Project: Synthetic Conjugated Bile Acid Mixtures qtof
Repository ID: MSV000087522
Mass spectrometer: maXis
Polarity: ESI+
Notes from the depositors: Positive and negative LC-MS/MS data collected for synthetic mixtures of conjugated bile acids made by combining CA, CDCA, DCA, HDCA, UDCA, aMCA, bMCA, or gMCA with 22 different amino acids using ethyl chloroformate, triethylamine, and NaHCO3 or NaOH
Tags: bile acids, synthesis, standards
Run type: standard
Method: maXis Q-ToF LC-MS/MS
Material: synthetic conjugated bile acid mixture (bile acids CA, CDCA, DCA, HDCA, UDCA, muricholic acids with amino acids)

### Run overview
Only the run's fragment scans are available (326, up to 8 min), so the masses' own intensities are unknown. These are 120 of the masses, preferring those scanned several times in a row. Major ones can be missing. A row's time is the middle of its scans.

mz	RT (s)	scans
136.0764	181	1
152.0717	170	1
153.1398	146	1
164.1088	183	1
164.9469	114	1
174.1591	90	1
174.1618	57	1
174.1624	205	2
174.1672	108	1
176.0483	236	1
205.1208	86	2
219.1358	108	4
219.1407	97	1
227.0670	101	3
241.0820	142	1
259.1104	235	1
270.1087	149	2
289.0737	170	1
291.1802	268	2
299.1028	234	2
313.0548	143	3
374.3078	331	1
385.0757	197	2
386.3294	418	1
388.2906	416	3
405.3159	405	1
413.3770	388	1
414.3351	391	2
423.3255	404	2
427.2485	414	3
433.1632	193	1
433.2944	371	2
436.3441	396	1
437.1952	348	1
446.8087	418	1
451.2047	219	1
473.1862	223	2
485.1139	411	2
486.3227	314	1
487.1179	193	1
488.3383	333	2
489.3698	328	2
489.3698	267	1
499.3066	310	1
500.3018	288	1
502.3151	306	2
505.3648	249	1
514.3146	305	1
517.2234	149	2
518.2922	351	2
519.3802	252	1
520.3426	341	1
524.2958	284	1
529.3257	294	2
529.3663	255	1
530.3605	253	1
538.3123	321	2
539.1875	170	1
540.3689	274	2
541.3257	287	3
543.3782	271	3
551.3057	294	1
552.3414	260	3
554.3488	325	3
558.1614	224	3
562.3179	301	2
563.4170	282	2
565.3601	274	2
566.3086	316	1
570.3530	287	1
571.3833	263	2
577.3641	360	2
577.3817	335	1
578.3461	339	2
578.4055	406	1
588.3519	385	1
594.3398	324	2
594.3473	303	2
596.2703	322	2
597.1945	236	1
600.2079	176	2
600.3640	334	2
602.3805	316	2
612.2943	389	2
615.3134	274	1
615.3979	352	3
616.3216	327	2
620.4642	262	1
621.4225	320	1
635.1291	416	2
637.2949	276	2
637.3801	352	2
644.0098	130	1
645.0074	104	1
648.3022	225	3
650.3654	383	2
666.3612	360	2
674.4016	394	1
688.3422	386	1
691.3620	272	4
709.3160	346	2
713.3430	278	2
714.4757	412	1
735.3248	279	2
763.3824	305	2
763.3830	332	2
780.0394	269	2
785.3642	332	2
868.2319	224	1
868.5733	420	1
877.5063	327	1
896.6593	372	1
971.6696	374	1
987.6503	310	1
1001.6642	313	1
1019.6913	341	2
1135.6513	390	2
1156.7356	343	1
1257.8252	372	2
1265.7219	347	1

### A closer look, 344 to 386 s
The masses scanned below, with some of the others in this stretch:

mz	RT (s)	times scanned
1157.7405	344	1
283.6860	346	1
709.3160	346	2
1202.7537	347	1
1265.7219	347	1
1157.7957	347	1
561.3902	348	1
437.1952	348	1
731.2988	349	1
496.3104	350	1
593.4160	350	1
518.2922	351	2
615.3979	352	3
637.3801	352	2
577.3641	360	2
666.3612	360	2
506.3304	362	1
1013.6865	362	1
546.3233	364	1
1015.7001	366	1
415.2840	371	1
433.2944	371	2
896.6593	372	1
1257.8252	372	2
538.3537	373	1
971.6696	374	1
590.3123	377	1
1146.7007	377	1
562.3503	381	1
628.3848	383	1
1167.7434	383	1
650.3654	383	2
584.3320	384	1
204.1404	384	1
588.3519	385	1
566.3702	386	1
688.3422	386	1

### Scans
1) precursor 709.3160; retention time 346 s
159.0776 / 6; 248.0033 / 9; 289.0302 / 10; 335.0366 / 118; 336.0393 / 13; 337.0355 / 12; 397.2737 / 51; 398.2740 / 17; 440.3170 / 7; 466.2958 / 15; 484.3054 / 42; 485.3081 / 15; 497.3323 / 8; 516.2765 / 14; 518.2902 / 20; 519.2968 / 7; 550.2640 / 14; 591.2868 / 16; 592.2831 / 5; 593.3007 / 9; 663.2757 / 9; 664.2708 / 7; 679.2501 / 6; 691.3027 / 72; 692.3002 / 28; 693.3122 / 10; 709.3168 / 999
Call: Precursor loses H2O to 691.3027. Tentative formulas, best first: C32H50N2NaO14+ 0.39.

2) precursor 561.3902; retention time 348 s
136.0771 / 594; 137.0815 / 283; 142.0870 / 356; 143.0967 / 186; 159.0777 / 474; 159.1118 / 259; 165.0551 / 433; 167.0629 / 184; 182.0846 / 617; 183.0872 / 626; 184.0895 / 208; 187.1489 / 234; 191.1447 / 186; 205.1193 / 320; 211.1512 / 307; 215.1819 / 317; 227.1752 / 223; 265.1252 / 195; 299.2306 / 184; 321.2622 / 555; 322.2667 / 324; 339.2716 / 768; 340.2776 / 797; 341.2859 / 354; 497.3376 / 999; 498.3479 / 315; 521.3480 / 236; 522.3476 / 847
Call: Tentative formulas, best first: C32H53N2O6+ 0.39.

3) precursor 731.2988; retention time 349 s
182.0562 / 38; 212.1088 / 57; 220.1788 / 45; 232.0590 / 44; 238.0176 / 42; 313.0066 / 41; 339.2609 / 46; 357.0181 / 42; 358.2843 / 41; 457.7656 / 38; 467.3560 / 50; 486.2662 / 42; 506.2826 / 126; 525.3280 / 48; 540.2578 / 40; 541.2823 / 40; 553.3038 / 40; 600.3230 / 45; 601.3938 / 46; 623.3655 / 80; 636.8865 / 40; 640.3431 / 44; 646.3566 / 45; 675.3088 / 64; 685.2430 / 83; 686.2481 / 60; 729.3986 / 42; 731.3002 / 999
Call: Precursor loses C2H7N to 686.2481.

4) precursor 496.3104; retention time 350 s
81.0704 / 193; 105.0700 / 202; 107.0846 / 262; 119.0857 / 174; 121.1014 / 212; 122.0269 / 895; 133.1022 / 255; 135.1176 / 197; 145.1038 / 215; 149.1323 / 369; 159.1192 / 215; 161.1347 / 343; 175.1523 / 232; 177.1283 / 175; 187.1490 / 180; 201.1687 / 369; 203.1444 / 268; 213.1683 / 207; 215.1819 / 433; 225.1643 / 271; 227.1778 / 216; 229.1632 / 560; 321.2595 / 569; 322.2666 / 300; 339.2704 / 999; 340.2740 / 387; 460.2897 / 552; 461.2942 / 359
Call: Tentatively Cys-UDCA, CC(CCC(=O)NC(CS)C(=O)O)C1CCC2C3C(O)CC4CC(O)CCC4(C)C3CCC12C or a related isomer (C27H45NO5S, [M+H]+).
Fragment ions: 81.0704 C6H9+; 105.0700 C8H9+; 107.0846 C8H11+; 119.0857 C9H11+; 121.1014 C9H13+; 122.0269 C3H8NO2S+; 133.1022 C10H13+; 135.1176 C10H15+; 149.1323 C11H17+; 159.1192 C12H15+; 161.1347 C12H17+; 175.1523 C10H23S+; 177.1283 C12H17O+; 187.1490 C14H19+; 201.1687 C12H25S+; 203.1444 C14H19O+; 213.1683 C13H25S+; 225.1643 C17H21+; 229.1632 C13H25OS+; 460.2897 C27H42NO3S+

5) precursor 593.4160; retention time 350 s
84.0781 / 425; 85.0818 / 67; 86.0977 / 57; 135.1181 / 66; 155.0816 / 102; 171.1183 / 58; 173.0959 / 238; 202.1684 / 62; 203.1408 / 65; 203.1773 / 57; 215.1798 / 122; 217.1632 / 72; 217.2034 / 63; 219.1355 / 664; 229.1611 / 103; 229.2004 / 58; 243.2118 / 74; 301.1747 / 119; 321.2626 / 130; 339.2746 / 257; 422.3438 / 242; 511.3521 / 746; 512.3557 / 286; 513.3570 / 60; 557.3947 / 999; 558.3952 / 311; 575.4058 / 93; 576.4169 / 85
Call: Tentative composition C33H57N2O7+.
Fragment ions: 86.0977 C5H12N+; 135.1181 C10H15+; 155.0816 C7H11N2O2+; 171.1183 C13H15+; 173.0959 C12H13O+; 203.1408 C9H19N2O3+; 203.1773 C10H23N2O2+; 215.1798 C16H23+; 219.1355 C9H19N2O4+; 229.1611 C16H21O+; 243.2118 C18H27+; 511.3521 C31H47N2O4+; 557.3947 C33H53N2O5+; 575.4058 C33H55N2O6+

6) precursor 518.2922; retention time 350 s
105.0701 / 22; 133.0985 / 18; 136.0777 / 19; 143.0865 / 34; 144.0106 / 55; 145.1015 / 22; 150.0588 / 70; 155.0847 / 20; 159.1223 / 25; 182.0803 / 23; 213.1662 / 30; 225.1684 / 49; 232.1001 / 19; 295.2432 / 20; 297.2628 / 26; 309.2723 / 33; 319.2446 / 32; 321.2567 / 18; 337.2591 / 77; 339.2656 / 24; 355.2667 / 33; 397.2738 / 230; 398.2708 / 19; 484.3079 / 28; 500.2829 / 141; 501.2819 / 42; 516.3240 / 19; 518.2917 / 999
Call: Appears at about the same time as scan 4, and the two masses fit one molecule, C27H45NO5S, as [M+H]+ there and [M+Na]+ here. Without that clue: Tentatively Cys-DCA, CC(CCC(=O)NC(CS)C(=O)O)C1CCC2C3CCC4CC(O)CCC4(C)C3CC(O)C12C or a related isomer (C27H45NO5S, [M+Na]+).
Fragment ions: 105.0701 C8H9+; 136.0777 C8H10NO+; 143.0865 C11H11+; 150.0588 C5H12NO2S+; 159.1223 C9H19S+; 484.3079 C27H43NNaO5+; 500.2829 C27H43NNaO4S+; 518.2917 C27H45NNaO5S+ (precursor)
Chance of each structure for C27H45NO5S [M+Na]+: Cys-DCA, CC(CCC(=O)NC(CS)C(=O)O)C1CCC2C3CCC4CC(O)CCC4(C)C3CC(O)C12C: 0.20; Cys-UDCA, CC(CCC(=O)NC(CS)C(=O)O)C1CCC2C3C(O)CC4CC(O)CCC4(C)C3CCC12C: 0.05; not listed: 0.75

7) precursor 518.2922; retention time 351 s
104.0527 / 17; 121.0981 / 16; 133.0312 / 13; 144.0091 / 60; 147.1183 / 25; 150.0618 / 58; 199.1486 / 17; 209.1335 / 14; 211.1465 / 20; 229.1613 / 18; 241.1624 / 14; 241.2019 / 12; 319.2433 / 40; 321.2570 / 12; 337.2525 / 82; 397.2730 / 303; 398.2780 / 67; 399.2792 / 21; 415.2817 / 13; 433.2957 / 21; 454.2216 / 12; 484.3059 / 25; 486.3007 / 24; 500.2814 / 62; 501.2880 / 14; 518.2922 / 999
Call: Appears at about the same time as scan 4, and together they fit one molecule, C27H45NO5S, as [M+H]+ there and [M+Na]+ here. Without that clue: [M+Na]+ of Cys-DCA (C27H45NO5S); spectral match. CC(CCC(=O)NC(CS)C(=O)O)C1CCC2C3CCC4CC(O)CCC4(C)C3CC(O)C12C A positional isomer or stereoisomer could give the same spectrum.
Fragment ions: 104.0527 C4H10NS+; 133.0312 C5H9O2S+; 147.1183 C11H15+; 241.2019 C15H29S+; 415.2817 C24H40NaO4+; 484.3059 C27H43NNaO5+; 500.2814 C27H43NNaO4S+; 518.2922 C27H45NNaO5S+ (precursor)

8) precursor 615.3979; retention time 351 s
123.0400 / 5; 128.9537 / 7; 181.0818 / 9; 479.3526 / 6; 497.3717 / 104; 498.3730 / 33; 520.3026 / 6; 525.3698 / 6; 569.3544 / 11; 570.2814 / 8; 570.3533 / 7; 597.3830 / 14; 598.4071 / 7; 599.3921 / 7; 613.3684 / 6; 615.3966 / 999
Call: Tentative composition C33H56N2NaO7+.
Fragment ions: 123.0400 C2H7N2O4+; 181.0818 C5H13N2O5+; 569.3544 C31H50N2NaO6+; 615.3966 C33H56N2NaO7+ (precursor)

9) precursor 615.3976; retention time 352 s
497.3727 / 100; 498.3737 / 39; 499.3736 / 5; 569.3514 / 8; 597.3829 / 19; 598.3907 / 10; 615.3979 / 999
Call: Tentative composition C33H56N2NaO7+.
Fragment ions: 569.3514 C32H50NaO7+; 615.3979 C33H56N2NaO7+ (precursor)

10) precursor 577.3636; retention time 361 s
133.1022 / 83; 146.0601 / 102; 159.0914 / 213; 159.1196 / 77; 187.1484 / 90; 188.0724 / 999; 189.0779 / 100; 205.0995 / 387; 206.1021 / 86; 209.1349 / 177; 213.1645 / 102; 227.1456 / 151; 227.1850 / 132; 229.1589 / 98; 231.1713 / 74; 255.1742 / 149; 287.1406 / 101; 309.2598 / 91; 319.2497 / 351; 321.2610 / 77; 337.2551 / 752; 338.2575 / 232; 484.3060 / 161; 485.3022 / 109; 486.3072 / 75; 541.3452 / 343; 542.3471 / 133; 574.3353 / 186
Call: Likely Trp-CA, CC(CCC(=O)NC(Cc1c[nH]c2ccccc12)C(=O)O)C1CCC2C3C(O)CC4CC(O)CCC4(C)C3CC(O)C12C or a close isomer (C35H50N2O6, [M+H-H2O]+).
Fragment ions: 133.1022 C10H13+; 146.0601 C9H8NO+; 159.0914 C10H11N2+; 159.1196 C12H15+; 187.1484 C14H19+; 188.0724 C11H10NO2+; 205.0995 C11H13N2O2+; 209.1349 C16H17+; 213.1645 C16H21+; 227.1456 C16H19O+; 229.1589 C16H21O+; 231.1713 C11H23N2O3+; 287.1406 C16H19N2O3+; 309.2598 C23H33+; 319.2497 C17H35O5+; 321.2610 C24H33+; 337.2551 C24H33O+; 484.3060 C29H42NO5+; 485.3022 C28H41N2O5+; 486.3072 C32H40NO3+; 541.3452 C35H45N2O3+
Chance of each structure: Trp-CA, CC(CCC(=O)NC(Cc1c[nH]c2ccccc12)C(=O)O)C1CCC2C3C(O)CC4CC(O)CCC4(C)C3CC(O)C12C as [M+H-H2O]+: 0.45; CC(CCC(=O)NC(Cc1c[nH]c2ccccc12)C(=O)O)C1CCC2C3CCC4CC(=O)CCC4(C)C3CC(O)C12C as [M+H]+ (in silico): 0.05; CC(CCC(=O)n1cc(CC(N)C(=O)O)c2ccccc21)C1CCC2C3C(O)CC4CC(O)CCC4(C)C3CC(O)C12C as [M+H-H2O]+: 0.04; not listed: 0.46

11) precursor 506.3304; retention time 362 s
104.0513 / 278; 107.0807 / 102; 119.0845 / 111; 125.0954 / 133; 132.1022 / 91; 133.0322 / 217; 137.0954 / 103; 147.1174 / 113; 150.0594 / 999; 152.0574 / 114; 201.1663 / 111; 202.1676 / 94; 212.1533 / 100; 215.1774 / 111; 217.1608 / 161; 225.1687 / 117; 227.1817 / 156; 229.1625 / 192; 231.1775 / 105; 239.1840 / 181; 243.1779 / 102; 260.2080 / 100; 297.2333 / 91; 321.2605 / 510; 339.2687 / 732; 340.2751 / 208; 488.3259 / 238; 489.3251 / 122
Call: Composition C29H48NO4S+; not identified further. Class: Steroids and steroid derivatives.
Fragment ions: 104.0513 C7H6N+; 119.0845 C9H11+; 125.0954 C8H13O+; 132.1022 C6H14NO2+; 133.0322 C5H9O2S+; 137.0954 C9H13O+; 147.1174 C11H15+; 150.0594 C5H12NO2S+; 225.1687 C14H25S+; 239.1840 C15H27S+; 260.2080 C14H30NOS+; 339.2687 C24H35O+; 488.3259 C29H46NO3S+

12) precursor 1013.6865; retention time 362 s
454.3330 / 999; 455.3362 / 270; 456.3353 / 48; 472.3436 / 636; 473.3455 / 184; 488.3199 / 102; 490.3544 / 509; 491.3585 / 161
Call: C28H46N2O6, seen as [2M+H]+. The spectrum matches Asn-UDCA, CC(CCC(=O)NC(CC(N)=O)C(=O)O)C1CCC2C3C(O)CC4CC(O)CCC4(C)C3CCC12C (MSI level 2).

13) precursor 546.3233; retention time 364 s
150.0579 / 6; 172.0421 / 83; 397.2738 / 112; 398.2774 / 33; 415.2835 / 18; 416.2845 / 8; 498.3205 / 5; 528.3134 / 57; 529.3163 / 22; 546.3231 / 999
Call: [M+Na]+ of C29H49NO5S. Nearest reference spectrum Met-DCA, CSCCC(NC(=O)CCC(C)C1CCC2C3CCC4CC(O)CCC4(C)C3CC(O)C12C)C(=O)O; the fit is partial, so an isomer is as likely.
Fragment ions: 498.3205 C28H45NNaO5+; 528.3134 C29H47NNaO4S+; 546.3231 C29H49NNaO5S+ (precursor)

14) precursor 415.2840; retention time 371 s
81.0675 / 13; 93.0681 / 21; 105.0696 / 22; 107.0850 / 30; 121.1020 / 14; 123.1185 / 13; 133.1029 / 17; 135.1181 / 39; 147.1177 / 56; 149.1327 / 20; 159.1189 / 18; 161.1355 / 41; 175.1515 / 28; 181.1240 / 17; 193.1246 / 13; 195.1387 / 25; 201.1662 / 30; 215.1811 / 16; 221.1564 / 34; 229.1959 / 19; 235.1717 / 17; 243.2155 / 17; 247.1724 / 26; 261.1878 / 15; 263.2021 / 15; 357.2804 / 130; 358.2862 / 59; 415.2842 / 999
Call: Composition C24H40NaO4+; not identified further. Class: Steroids and steroid derivatives.
Fragment ions: 121.1020 C9H13+; 123.1185 C9H15+; 133.1029 C10H13+; 135.1181 C10H15+; 147.1177 C11H15+; 159.1189 C12H15+; 181.1240 C11H17O2+; 193.1246 C12H17O2+; 201.1662 C15H21+; 215.1811 C16H23+; 221.1564 C14H21O2+; 235.1717 C15H23O2+; 247.1724 C16H23O2+; 261.1878 C17H25O2+; 415.2842 C24H40NaO4+ (precursor)

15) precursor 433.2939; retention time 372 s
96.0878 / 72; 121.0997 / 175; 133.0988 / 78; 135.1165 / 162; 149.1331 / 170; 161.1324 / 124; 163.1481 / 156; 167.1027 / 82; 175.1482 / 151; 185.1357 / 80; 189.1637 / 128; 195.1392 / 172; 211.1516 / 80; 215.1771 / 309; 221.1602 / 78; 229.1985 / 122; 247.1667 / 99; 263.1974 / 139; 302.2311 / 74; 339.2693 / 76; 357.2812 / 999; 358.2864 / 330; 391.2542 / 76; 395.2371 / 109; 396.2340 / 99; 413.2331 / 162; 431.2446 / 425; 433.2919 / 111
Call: Composition C24H42NaO5+; not identified further. This ion alone may not settle the call.
Fragment ions: 149.1331 C11H17+; 185.1357 C14H17+; 195.1392 C12H19O2+; 211.1516 C16H19+; 229.1985 C17H25+; 247.1667 C14H24NaO2+; 263.1974 C15H28NaO2+; 433.2919 C24H42NaO5+ (precursor)

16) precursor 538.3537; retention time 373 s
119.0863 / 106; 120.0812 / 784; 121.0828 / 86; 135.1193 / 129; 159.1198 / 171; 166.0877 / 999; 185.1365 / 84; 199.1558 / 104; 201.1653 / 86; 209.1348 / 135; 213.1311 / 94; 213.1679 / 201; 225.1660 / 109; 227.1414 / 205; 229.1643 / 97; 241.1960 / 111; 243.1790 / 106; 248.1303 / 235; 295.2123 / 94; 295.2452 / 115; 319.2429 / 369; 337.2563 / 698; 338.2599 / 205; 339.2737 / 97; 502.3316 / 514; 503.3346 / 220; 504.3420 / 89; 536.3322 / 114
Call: Composition C33H48NO5+; not identified further.
Fragment ions: 119.0863 C9H11+; 120.0812 C8H10N+; 135.1193 C10H15+; 166.0877 C9H12NO2+; 201.1653 C15H21+; 209.1348 C16H17+; 213.1311 C15H17O+; 225.1660 C17H21+; 241.1960 C18H25+; 248.1303 C14H18NO3+; 295.2452 C22H31+; 319.2429 C24H31+; 337.2563 C24H33O+; 339.2737 C24H35O+; 502.3316 C33H44NO3+

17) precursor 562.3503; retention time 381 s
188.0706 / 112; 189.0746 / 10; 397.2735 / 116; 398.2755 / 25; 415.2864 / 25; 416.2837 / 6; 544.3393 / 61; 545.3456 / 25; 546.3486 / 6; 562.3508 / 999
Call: [M+Na]+ of C33H49NO5: Phe-DCA, CC(CCC(=O)NC(Cc1ccccc1)C(=O)O)C1CCC2C3CCC4CC(O)CCC4(C)C3CC(O)C12C, or an isomer much like it. Class: Steroids and steroid derivatives.
Fragment ions: 544.3393 C33H47NNaO4+; 562.3508 C33H49NNaO5+ (precursor)
Chance of each structure for C33H49NO5 [M+Na]+: Phe-DCA, CC(CCC(=O)NC(Cc1ccccc1)C(=O)O)C1CCC2C3CCC4CC(O)CCC4(C)C3CC(O)C12C: 0.48; Phenylalanine conjugated chenodeoxycholic acid, CC(CCC(=O)NC(Cc1ccccc1)C(=O)O)C1CCC2C3C(O)CC4CC(O)CCC4(C)C3CCC12C: 0.06; CC(CCC(=O)NC(Cc1ccccc1)C(=O)O)C1CCC2C3C(O)CC4CCCCC4(C)C3CC(O)C12C (in silico): 0.04; not listed: 0.42

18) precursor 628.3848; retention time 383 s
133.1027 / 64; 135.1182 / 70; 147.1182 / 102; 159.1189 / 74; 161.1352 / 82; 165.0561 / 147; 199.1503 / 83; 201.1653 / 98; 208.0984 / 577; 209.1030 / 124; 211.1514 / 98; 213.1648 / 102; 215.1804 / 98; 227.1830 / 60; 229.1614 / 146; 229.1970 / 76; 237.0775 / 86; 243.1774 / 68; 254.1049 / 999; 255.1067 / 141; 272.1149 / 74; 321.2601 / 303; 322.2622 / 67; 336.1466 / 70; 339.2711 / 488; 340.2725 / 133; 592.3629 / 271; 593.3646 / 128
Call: Level 3: related to the [M+H]+ ion of Ldopa-dca, CC(CCC(=O)NC(Cc1ccc(O)c(O)c1)C(=O)O)C1CCC2C3CCC4CC(O)CCC4(C)C3CC(O)C12C, with +C3H4O (+56.0262 Da). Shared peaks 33, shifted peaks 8. So [M+H]+ of C36H53NO8.
Fragment ions: 133.1027 C10H13+; 135.1182 C10H15+; 147.1182 C11H15+; 159.1189 C12H15+; 161.1352 C12H17+; 199.1503 C15H19+; 201.1653 C15H21+; 208.0984 C11H14NO3+; 211.1514 C16H19+; 213.1648 C16H21+; 215.1804 C16H23+; 227.1830 C17H23+; 229.1614 C16H21O+; 229.1970 C17H25+; 237.0775 C12H13O5+; 243.1774 C17H23O+; 254.1049 C12H16NO5+; 321.2601 C24H33+; 336.1466 C17H22NO6+; 339.2711 C24H35O+; 592.3629 C36H50NO6+

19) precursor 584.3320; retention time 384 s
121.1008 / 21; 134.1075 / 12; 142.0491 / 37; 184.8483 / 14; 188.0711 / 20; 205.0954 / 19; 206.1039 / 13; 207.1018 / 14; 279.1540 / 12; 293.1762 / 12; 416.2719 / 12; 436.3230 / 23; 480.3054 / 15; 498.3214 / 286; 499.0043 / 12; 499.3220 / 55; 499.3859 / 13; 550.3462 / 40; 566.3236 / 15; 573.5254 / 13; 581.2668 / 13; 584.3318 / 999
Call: Appears at about the same time as scan 17, and the two masses fit one molecule, C33H49NO5, as [M+Na]+ there and [M+2Na-H]+ here. Going by this scan only: Precursor loses H2S to 550.3462. Tentative formulas, best first: C30H51NO8P+ 0.33.

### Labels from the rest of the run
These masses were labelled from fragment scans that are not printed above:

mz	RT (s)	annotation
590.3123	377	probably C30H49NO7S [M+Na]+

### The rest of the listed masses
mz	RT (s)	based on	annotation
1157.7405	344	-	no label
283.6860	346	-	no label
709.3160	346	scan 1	no label
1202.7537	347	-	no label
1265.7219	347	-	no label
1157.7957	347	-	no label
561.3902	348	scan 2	no label
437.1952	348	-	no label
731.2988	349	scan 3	no label
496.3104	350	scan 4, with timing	tentatively Cys-UDCA or an isomer, C27H45NO5S [M+H]+, though it may just be [M+H]+ of the molecule that gives 518.2922 (putatively Cys-DCA)
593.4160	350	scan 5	tentatively C33H57N2O7+
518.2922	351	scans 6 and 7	putatively Cys-DCA, C27H45NO5S [M+Na]+
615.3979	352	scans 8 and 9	tentatively C33H56N2NaO7+
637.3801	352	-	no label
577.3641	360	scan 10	likely Trp-CA or an isomer, C35H50N2O6 [M+H-H2O]+
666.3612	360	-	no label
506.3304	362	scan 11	C29H48NO4S+
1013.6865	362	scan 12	putatively Asn-UDCA, C28H46N2O6 [2M+H]+
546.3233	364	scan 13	tentatively Met-DCA or an isomer, C29H49NO5S [M+Na]+
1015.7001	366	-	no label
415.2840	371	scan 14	C24H40NaO4+
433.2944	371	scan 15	probably C24H42NaO5+
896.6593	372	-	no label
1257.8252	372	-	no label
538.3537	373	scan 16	C33H48NO5+
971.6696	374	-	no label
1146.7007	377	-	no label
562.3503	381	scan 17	Phe-DCA or an isomer, C33H49NO5 [M+Na]+
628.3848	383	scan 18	probably C36H53NO8 [M+H]+
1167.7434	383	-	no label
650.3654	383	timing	probably [M+Na]+ of the molecule that gives 628.3848 (C36H53NO8)
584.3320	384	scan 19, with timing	probably [M+2Na-H]+ of the molecule that gives 562.3503 (Phe-DCA or an isomer)
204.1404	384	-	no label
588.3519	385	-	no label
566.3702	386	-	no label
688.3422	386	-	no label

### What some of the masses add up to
- At 381 s, 2 masses probably come from one molecule, Phe-DCA or an isomer (C33H49NO5): 562.3503 [M+Na]+ and 584.3320 [M+2Na-H]+.
- At 383 s, 2 masses probably come from one molecule, C36H53NO8: 628.3848 [M+H]+ and 650.3654 [M+Na]+.